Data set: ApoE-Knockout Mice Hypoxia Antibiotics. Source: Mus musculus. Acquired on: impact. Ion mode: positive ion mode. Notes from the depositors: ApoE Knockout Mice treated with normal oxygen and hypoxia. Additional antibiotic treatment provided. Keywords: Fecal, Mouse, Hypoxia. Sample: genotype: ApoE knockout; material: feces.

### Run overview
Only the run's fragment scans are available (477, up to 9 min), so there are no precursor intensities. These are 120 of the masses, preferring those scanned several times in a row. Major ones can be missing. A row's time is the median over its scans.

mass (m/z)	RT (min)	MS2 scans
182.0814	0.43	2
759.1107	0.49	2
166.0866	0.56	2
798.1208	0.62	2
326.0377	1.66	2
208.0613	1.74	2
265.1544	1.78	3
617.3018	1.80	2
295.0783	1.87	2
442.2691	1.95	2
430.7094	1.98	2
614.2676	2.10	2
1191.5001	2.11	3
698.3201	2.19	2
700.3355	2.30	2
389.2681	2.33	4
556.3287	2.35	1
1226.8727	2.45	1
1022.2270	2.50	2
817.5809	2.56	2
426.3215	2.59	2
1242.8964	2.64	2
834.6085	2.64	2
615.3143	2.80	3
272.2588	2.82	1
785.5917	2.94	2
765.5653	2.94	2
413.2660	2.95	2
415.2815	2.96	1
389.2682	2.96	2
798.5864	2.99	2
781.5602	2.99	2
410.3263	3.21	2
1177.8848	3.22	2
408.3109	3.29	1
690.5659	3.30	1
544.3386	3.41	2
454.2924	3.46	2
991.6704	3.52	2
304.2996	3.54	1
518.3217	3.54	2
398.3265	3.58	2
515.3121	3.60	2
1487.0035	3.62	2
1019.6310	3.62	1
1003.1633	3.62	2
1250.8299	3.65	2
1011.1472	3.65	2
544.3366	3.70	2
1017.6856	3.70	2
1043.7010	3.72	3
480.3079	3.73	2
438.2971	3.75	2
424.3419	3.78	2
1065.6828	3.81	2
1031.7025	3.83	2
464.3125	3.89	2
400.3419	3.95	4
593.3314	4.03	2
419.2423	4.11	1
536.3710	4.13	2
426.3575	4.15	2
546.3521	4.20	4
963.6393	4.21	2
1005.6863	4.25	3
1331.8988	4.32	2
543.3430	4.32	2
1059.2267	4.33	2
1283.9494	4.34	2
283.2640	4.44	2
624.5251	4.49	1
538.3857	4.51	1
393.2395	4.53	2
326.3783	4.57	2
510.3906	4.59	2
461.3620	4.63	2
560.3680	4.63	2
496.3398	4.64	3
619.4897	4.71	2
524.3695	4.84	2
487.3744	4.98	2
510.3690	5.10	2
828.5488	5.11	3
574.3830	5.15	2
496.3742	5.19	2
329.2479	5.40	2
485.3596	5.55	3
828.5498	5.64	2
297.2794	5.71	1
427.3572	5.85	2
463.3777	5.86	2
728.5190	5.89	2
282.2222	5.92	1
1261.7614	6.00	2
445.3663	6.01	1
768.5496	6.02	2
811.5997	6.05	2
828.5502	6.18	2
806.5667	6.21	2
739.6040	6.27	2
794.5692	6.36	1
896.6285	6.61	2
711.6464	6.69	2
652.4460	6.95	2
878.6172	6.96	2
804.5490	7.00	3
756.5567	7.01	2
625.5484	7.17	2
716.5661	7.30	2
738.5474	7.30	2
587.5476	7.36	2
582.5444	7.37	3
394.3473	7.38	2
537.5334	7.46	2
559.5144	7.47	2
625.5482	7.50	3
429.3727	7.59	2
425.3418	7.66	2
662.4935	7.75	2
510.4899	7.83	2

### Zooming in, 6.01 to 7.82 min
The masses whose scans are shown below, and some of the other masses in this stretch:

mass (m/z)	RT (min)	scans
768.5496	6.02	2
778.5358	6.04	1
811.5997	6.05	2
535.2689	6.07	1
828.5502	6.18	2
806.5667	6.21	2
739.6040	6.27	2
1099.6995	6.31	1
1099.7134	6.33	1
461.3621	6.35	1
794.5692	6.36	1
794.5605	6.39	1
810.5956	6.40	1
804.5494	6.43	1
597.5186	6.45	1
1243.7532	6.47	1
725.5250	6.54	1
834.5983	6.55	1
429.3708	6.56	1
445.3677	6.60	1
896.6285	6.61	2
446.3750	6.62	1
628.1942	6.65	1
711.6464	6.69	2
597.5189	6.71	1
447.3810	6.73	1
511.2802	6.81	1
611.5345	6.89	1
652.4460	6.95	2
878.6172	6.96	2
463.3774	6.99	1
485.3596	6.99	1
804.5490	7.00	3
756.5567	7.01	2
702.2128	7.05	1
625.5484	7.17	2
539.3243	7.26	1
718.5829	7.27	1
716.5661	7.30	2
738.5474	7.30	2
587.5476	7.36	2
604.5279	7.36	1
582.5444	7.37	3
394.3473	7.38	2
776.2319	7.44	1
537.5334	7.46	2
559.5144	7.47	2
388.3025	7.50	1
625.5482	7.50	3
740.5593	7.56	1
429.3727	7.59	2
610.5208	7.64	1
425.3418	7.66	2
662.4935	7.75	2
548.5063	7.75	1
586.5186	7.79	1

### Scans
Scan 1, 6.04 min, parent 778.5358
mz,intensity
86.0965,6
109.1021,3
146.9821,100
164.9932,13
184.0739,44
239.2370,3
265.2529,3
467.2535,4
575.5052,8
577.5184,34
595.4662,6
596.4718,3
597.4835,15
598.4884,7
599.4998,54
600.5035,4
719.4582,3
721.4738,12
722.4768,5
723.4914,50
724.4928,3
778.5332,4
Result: Best ion formula, uncertain: C42H78NNaO8P+. Estimated probability 0.59. Likely class: Glycerophospholipids.

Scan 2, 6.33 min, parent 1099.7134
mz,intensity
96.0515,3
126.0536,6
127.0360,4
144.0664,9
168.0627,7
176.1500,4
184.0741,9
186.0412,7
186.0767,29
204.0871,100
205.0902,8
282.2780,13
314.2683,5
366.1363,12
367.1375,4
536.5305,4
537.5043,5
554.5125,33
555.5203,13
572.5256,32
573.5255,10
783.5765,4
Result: Best ion formula, uncertain: C54H103N2O20+. Estimated probability 0.75.

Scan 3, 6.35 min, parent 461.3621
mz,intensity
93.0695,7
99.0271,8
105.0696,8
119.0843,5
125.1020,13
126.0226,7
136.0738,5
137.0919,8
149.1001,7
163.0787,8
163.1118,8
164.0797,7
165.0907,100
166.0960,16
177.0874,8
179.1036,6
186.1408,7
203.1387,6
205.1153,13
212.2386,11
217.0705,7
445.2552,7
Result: [M+H]+ of C29H48O4; a weak lead is 13'-carboxy-alpha-tocopherol, Cc1c(C)c2c(c(C)c1O)CCC(C)(CCCC(C)CCCC(C)CCCC(C)C(=O)O)O2 or something close to it. Estimated probability 0.57. Likely class: Prenol lipids.

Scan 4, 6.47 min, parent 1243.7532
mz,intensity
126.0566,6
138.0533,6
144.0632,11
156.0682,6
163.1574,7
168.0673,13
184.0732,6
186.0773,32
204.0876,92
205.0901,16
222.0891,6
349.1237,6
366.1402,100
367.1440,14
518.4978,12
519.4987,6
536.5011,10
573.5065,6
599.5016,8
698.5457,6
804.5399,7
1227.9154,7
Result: [M+H]+ of C60H110N2O24; a weak lead is iGb4Cer t18:0/16:1, CCCCCCC=CCCCCCCCC(=O)NC(COC1OC(CO)C(OC2OC(CO)C(O)C(OC3OC(CO)C(O)C(OC4OC(CO)C(O)C(O)C4NC(C)=O)C3O)C2O)C(O)C1O)C(O)C(O)CCCCCCCCCCCCCC or something close to it. Estimated probability 0.51. Likely class: Sphingolipids. A better scan would help confirm this.

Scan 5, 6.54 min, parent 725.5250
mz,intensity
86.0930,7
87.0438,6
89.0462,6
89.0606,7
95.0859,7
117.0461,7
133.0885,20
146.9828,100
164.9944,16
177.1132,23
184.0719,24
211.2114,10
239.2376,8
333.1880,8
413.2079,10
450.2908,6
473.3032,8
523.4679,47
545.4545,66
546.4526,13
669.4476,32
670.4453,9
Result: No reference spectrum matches. Formula: undetermined. Fragments with one fitting formula: 95.0859 C7H11+, 87.0438 C4H7O2+.

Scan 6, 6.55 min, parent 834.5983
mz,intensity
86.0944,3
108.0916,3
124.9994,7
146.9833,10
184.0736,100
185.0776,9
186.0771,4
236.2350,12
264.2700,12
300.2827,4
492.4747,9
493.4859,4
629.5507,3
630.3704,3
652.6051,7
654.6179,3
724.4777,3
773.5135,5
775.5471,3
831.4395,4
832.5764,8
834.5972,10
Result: Lipid PC 40:6 (C48H84NO8P, [M+H]+); chains and positions are not fixed. Estimated probability 0.92.

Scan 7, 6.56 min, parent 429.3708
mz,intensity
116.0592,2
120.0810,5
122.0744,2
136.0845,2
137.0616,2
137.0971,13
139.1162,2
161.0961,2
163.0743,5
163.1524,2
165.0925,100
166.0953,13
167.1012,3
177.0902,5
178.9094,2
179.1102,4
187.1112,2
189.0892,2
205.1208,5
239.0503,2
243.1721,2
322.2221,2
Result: Composition C29H49O2+; not identified further. A better scan would help confirm this.

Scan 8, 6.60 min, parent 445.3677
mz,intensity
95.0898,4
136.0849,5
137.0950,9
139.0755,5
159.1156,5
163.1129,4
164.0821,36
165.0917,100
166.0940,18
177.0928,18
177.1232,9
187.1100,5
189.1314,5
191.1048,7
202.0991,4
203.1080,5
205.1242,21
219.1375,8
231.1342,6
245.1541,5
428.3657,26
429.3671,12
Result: Composition C29H49O3+; not identified further. A better scan would help confirm this. Estimated probability 0.95.

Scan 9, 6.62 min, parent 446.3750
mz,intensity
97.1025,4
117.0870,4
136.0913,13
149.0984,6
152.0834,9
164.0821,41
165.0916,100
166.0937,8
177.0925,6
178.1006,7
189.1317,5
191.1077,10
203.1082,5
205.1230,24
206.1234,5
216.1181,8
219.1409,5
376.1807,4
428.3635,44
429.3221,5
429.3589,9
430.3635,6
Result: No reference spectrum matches. Candidate ion formulas, none certain: C27H48N3O2+, score 0.11. Precursor loses H2O to 428.3635. Fragments with one fitting formula: 165.0916 C10H13O2+.

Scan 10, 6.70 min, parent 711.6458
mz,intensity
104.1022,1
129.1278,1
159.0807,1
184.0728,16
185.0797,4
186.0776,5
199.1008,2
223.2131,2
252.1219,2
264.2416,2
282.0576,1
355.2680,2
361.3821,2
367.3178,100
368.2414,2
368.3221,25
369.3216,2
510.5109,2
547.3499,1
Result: Best ion formula, uncertain: C42H88NaO6+. Estimated probability 0.88.

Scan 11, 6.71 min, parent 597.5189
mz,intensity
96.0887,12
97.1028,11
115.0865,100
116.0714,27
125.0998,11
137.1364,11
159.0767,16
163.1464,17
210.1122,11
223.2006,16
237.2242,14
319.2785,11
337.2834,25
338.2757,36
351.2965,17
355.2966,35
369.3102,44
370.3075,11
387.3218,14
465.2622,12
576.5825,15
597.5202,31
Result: [M+H]+ of C35H68N2O5; probably NAOrn 14:0/16:0, CCCCCCCCCCCCCC(=O)OC(CCCCCCCC)CCCCCCC(=O)NC(CCCN)C(=O)O or a near isomer. Estimated probability 0.76. Likely class: Carboxylic acids and derivatives.
Candidates for C35H68N2O5 [M+H]+, with the chance of each: NAOrn 14:0/16:0, CCCCCCCCCCCCCC(=O)OC(CCCCCCCC)CCCCCCC(=O)NC(CCCN)C(=O)O 0.10; 5-amino-2-(7-octadecanoyloxydodecanoylamino)pentanoic acid, CCCCCCCCCCCCCCCCCC(=O)OC(CCCCC)CCCCCC(=O)NC(CCCN)C(=O)O 0.05; 5-amino-2-(9-decanoyloxyicosanoylamino)pentanoic acid, CCCCCCCCCCCC(CCCCCCCC(=O)NC(CCCN)C(=O)O)OC(=O)CCCCCCCCC 0.05; CCCCCCCCCCCCCCC(=O)OC(CCCCCCC)CCCCCCC(=O)NC(CCCN)C(=O)O 0.04; 5-amino-2-(9-dodecanoyloxyoctadecanoylamino)pentanoic acid, CCCCCCCCCCCC(=O)OC(CCCCCCCCC)CCCCCCCC(=O)NC(CCCN)C(=O)O 0.03; something else 0.73

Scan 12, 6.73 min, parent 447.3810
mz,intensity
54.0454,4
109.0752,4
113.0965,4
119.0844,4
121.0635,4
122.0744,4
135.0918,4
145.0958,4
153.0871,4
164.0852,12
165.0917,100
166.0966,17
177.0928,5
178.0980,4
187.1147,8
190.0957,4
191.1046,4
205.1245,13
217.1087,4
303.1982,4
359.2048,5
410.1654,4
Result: Likely formula C29H50O3 ([M+H]+, ion C29H51O3+). Estimated probability 0.80. Likely class: Prenol lipids. A better scan would help confirm this.
Candidates for C29H50O3 [M+H]+, with the chance of each: 13-hydroxy-alpha-tocopherol, Cc1c(C)c2c(c(C)c1O)CCC(C)(CCCC(C)CCCC(C)CCCC(C)CO)O2 0.20; Cc1c(C)c2c(c(C)c1O)CCC(C)(CCCC(C)CC(O)CC(C)CCCC(C)C)O2 0.12; Cc1c(C)c2c(c(C)c1O)CCC(C)(CCCCCCCCCCCCCCCCO)O2 0.06; Cc1c(C)c2c(c(C)c1O)CCC(C)(CCCC(C)CCCC(C)CCC(O)C(C)C)O2 0.04; Cc1c(C)c2c(c(C)c1O)CCC(C)(CCCC(C)CCCC(C)CCCC(C)(C)O)O2 0.04; something else 0.54

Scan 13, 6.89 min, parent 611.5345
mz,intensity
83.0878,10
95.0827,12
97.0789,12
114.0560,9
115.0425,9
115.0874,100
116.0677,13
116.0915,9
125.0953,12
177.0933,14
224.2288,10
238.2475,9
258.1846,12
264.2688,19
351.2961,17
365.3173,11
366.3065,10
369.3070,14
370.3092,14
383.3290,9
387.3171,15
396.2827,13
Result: [M+H]+ of C36H70N2O5; a weak lead is NAOrn 15:0/16:0, CCCCCCCCCCCCCCC(=O)OC(CCCCCCCC)CCCCCCC(=O)NC(CCCN)C(=O)O or something close to it. Estimated probability 0.62.

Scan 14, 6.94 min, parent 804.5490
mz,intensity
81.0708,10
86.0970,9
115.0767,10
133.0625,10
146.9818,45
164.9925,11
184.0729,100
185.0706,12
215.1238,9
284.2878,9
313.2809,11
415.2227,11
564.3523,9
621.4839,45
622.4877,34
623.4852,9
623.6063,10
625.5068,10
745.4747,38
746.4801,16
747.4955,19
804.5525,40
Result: Assigned product ions: 745.4747 C41H71NaO8P+, 146.9818 C2H5NaO4P+. Best ion formula, uncertain: C44H80NNaO8P+. Estimated probability 0.59. Likely class: Glycerophospholipids.

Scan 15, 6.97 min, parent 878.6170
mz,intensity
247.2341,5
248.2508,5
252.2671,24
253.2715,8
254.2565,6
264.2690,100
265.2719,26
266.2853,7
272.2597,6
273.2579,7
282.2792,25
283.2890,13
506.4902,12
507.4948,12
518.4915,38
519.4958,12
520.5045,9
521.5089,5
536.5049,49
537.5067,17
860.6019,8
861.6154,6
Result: Fragment formulas: 536.5049 C34H66NO3+, 518.4915 C34H64NO2+, 282.2792 C18H36NO+, 264.2690 C18H34N+. A weak lead: Hex2Cer 34:1;O3, C46H87NO14, [M+H]+. Estimated probability 0.85.

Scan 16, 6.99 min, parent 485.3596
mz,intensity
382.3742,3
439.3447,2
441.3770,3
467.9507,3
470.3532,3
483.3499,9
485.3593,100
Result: Best ion formula, uncertain: C29H50NaO4+. Another ion of the same compound would help confirm this.

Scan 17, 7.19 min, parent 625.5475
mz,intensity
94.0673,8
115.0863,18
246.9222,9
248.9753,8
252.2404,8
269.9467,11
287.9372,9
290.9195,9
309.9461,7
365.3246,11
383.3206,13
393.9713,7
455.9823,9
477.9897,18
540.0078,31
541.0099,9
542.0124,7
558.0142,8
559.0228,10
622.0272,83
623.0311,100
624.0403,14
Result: Composition C37H73N2O5+; not identified further. Some main peaks are unassigned, so the spectrum may be mixed.

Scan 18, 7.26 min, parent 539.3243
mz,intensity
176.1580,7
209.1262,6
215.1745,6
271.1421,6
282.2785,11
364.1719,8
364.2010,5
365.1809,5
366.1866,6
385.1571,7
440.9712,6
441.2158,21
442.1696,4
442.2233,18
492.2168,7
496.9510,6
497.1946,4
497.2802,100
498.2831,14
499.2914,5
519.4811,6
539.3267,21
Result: Best ion formula, uncertain: C31H49NaO4P+. Another ion of the same compound would help confirm this. Estimated probability 0.72.

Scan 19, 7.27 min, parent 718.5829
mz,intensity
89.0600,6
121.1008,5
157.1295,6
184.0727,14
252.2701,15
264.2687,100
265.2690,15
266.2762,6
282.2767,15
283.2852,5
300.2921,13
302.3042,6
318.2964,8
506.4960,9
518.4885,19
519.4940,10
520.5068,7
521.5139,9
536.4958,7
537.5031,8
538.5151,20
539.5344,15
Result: Likely the lipid HexCer 34:0;O3 (C40H79NO9, [M+H]+). Estimated probability 0.76.

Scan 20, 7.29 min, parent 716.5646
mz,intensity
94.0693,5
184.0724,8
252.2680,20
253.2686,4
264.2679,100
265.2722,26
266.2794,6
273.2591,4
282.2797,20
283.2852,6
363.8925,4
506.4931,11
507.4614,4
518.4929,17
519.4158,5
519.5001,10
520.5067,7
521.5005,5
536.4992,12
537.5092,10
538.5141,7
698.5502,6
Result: Likely the lipid HexCer 34:1;O3 (C40H77NO9, [M+H]+). Estimated probability 0.70.

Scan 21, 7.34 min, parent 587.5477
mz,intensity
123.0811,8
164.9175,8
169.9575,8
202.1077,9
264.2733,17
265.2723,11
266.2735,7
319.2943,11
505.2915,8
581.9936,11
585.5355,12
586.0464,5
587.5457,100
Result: Best ion formula, uncertain: C36H72N2NaO2+. Another ion of the same compound would help confirm this.

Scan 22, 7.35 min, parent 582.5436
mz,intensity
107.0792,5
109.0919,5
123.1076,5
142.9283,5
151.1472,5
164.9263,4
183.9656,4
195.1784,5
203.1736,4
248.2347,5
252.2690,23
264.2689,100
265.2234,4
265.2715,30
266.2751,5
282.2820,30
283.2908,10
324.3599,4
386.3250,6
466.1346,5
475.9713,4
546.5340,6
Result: Likely formula C36H71NO4 ([M+H]+, ion C36H72NO4+). Estimated probability 0.84. Likely class: Sphingolipids. A better scan would help confirm this.

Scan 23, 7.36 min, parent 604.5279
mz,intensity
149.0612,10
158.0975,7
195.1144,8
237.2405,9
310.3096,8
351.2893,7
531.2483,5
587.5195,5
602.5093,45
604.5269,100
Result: Comes out with scan 22, and together they fit one molecule, C36H71NO4, as [M+H]+ there and [M+Na]+ here. So this ion is probably C36H71NNaO4+.

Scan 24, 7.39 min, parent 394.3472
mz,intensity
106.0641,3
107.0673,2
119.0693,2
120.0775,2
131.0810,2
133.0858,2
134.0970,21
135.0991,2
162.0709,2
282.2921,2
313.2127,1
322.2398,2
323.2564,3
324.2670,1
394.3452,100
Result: [M+H]+ of C28H43N, probably DODPA, CC(C)(C)CC(C)(C)c1ccc(Nc2ccc(C(C)(C)CC(C)(C)C)cc2)cc1. Estimated probability 0.74.
Candidates for C28H43N [M+H]+, with the chance of each: DODPA, CC(C)(C)CC(C)(C)c1ccc(Nc2ccc(C(C)(C)CC(C)(C)C)cc2)cc1 0.74; something else 0.26

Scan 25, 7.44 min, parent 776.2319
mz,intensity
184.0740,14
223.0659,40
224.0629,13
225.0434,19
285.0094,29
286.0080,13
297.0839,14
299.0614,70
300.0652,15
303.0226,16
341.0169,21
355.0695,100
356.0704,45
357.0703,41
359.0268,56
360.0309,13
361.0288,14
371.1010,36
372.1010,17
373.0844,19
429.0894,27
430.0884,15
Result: Likely siloxane background ion. Estimated probability 0.95.

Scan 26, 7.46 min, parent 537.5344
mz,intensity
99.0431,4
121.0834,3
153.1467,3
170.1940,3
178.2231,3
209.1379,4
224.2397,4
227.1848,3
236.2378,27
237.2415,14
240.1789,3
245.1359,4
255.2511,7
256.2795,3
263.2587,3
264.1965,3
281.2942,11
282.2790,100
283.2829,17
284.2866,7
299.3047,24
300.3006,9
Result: Fragment formulas: 299.3047 C18H39N2O+, 282.2790 C18H36NO+, 281.2942 C18H37N2+, 236.2378 C16H30N+. [M+H]+ of C34H68N2O2; a weak lead is N-[2-(hexadecanoylamino)ethyl]hexadecanamide, CCCCCCCCCCCCCCCC(=O)NCCNC(=O)CCCCCCCCCCCCCCC or something close to it. Estimated probability 0.50. Likely class: Fatty Acyls.
Candidates for C34H68N2O2 [M+H]+, with the chance of each: N-[2-(hexadecanoylamino)ethyl]hexadecanamide, CCCCCCCCCCCCCCCC(=O)NCCNC(=O)CCCCCCCCCCCCCCC 0.40; 2-hexyl-N-[2-(2-hexyldecanoylamino)ethyl]decanamide, CCCCCCCCC(CCCCCC)C(=O)NCCNC(=O)C(CCCCCC)CCCCCCCC 0.04; something else 0.56

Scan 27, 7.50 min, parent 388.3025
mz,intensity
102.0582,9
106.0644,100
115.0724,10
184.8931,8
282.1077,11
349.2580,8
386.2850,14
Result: Best ion formula, uncertain: C17H38N7O3+. Estimated probability 0.66.
Candidates for C17H37N7O3 [M+H]+, with the chance of each: Gusperimus, N=C(N)NCCCCCCC(=O)NC(O)C(=O)NCCCCNCCCN 0.50; something else 0.50

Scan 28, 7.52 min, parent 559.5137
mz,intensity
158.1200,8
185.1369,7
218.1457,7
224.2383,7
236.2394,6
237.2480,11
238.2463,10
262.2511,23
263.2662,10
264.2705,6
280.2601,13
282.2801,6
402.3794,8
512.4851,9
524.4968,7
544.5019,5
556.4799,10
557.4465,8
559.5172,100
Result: Comes out with scan 26, and the two masses fit one molecule, C34H68N2O2, as [M+H]+ there and [M+Na]+ here. So this ion is probably C34H68N2NaO2+.

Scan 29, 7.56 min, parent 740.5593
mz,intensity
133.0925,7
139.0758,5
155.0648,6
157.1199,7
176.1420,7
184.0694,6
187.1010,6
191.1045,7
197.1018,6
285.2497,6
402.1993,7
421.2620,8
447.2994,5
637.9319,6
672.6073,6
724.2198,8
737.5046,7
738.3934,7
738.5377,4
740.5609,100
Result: Best ion formula, uncertain: C42H79NO7P+. A better scan would help confirm this.

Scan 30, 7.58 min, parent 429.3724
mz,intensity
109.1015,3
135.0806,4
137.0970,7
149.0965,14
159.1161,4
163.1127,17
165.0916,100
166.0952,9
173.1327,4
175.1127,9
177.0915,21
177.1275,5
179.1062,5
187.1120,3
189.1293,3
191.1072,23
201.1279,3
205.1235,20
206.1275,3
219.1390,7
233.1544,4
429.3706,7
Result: Likely formula C29H48O2 ([M+H]+, ion C29H49O2+). Estimated probability 0.72. Likely class: Prenol lipids.

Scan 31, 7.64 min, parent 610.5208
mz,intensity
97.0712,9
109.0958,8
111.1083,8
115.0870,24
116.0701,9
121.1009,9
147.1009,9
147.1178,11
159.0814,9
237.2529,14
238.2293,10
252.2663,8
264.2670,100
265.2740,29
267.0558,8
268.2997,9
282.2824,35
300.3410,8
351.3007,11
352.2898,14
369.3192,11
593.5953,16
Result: Best ion formula, uncertain: C40H68NO3+. A better scan would help confirm this.

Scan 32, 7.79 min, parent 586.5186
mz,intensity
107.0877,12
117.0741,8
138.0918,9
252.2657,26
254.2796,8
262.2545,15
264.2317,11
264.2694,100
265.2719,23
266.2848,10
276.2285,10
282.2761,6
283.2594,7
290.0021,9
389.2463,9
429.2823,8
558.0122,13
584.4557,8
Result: Lipid Cer 38:5;O2 (C38H67NO3, [M+H]+); chains and positions are not fixed. Estimated probability 0.97.

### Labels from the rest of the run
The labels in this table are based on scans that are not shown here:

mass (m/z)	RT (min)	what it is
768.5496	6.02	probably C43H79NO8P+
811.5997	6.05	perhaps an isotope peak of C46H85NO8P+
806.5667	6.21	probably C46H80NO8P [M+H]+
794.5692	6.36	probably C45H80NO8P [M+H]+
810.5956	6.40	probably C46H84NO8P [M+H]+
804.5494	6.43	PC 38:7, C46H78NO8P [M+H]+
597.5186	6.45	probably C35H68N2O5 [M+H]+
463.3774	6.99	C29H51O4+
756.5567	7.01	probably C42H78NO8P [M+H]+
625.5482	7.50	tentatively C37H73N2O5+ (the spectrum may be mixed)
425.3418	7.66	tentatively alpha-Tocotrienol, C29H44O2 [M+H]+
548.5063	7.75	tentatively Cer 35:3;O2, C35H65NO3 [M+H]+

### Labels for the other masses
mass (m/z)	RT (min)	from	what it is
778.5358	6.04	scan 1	tentatively C42H78NNaO8P+
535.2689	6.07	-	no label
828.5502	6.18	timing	probably [M+Na]+ of the molecule that gives 806.5667 (C46H80NO8P)
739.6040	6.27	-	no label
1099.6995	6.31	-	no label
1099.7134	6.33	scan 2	tentatively C54H103N2O20+
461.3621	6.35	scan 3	tentatively 13'-carboxy-alpha-tocopherol or an isomer, C29H48O4 [M+H]+
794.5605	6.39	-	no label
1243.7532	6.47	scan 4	tentatively iGb4Cer t18:0/16:1 or an isomer, C60H110N2O24 [M+H]+
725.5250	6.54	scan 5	no label
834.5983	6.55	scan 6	PC 40:6, C48H84NO8P [M+H]+
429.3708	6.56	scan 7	probably C29H49O2+
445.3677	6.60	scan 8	probably C29H49O3+
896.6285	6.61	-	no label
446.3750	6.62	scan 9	no label
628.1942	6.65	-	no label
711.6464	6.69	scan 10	tentatively C42H88NaO6+
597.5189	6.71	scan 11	likely NAOrn 14:0/16:0 or an isomer, C35H68N2O5 [M+H]+
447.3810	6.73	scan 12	probably C29H50O3 [M+H]+
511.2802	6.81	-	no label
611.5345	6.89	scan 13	tentatively NAOrn 15:0/16:0 or an isomer, C36H70N2O5 [M+H]+
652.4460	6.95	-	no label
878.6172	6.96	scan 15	tentatively Hex2Cer 34:1;O3, C46H87NO14 [M+H]+
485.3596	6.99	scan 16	tentatively C29H50NaO4+
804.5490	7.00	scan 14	tentatively C44H80NNaO8P+
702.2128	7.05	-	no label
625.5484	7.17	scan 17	probably C37H73N2O5+ (the spectrum may be mixed)
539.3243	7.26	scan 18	tentatively C31H49NaO4P+
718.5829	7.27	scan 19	likely HexCer 34:0;O3, C40H79NO9 [M+H]+
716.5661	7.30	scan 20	likely HexCer 34:1;O3, C40H77NO9 [M+H]+
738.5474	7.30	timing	probably [M+Na]+ of the molecule that gives 716.5661 (likely HexCer 34:1;O3)
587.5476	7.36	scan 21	tentatively C36H72N2NaO2+
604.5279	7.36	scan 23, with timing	probably [M+Na]+ of the molecule that gives 582.5444 (C36H71NO4)
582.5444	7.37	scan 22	probably C36H71NO4 [M+H]+
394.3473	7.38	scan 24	likely DODPA, C28H43N [M+H]+, usually a lab contaminant
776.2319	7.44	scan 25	probably a siloxane background ion
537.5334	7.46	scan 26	tentatively N-[2-(hexadecanoylamino)ethyl]hexadecanamide or an isomer, C34H68N2O2 [M+H]+, usually a lab contaminant
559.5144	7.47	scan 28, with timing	probably [M+Na]+ of the molecule that gives 537.5334 (tentatively N-[2-(hexadecanoylamino)ethyl]hexadecanamide or an isomer), usually a lab contaminant
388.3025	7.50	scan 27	tentatively C17H38N7O3+
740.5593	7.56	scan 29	tentatively C42H79NO7P+
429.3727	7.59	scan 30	probably C29H48O2 [M+H]+
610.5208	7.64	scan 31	tentatively C40H68NO3+
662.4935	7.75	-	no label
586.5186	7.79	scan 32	Cer 38:5;O2, C38H67NO3 [M+H]+

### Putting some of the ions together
- At 6.21 min, 2 masses probably come from one molecule, C46H80NO8P: 806.5667 [M+H]+ and 828.5502 [M+Na]+.
- At 7.30 min, 2 masses probably come from one molecule, likely HexCer 34:1;O3 (C40H77NO9): 716.5661 [M+H]+ and 738.5474 [M+Na]+.
- At 7.37 min, 2 masses probably come from one molecule, C36H71NO4: 582.5444 [M+H]+ and 604.5279 [M+Na]+.
- At 7.46 min, 2 masses probably come from one molecule, tentatively N-[2-(hexadecanoylamino)ethyl]hexadecanamide or an isomer (C34H68N2O2), usually a lab contaminant: 537.5334 [M+H]+ and 559.5144 [M+Na]+.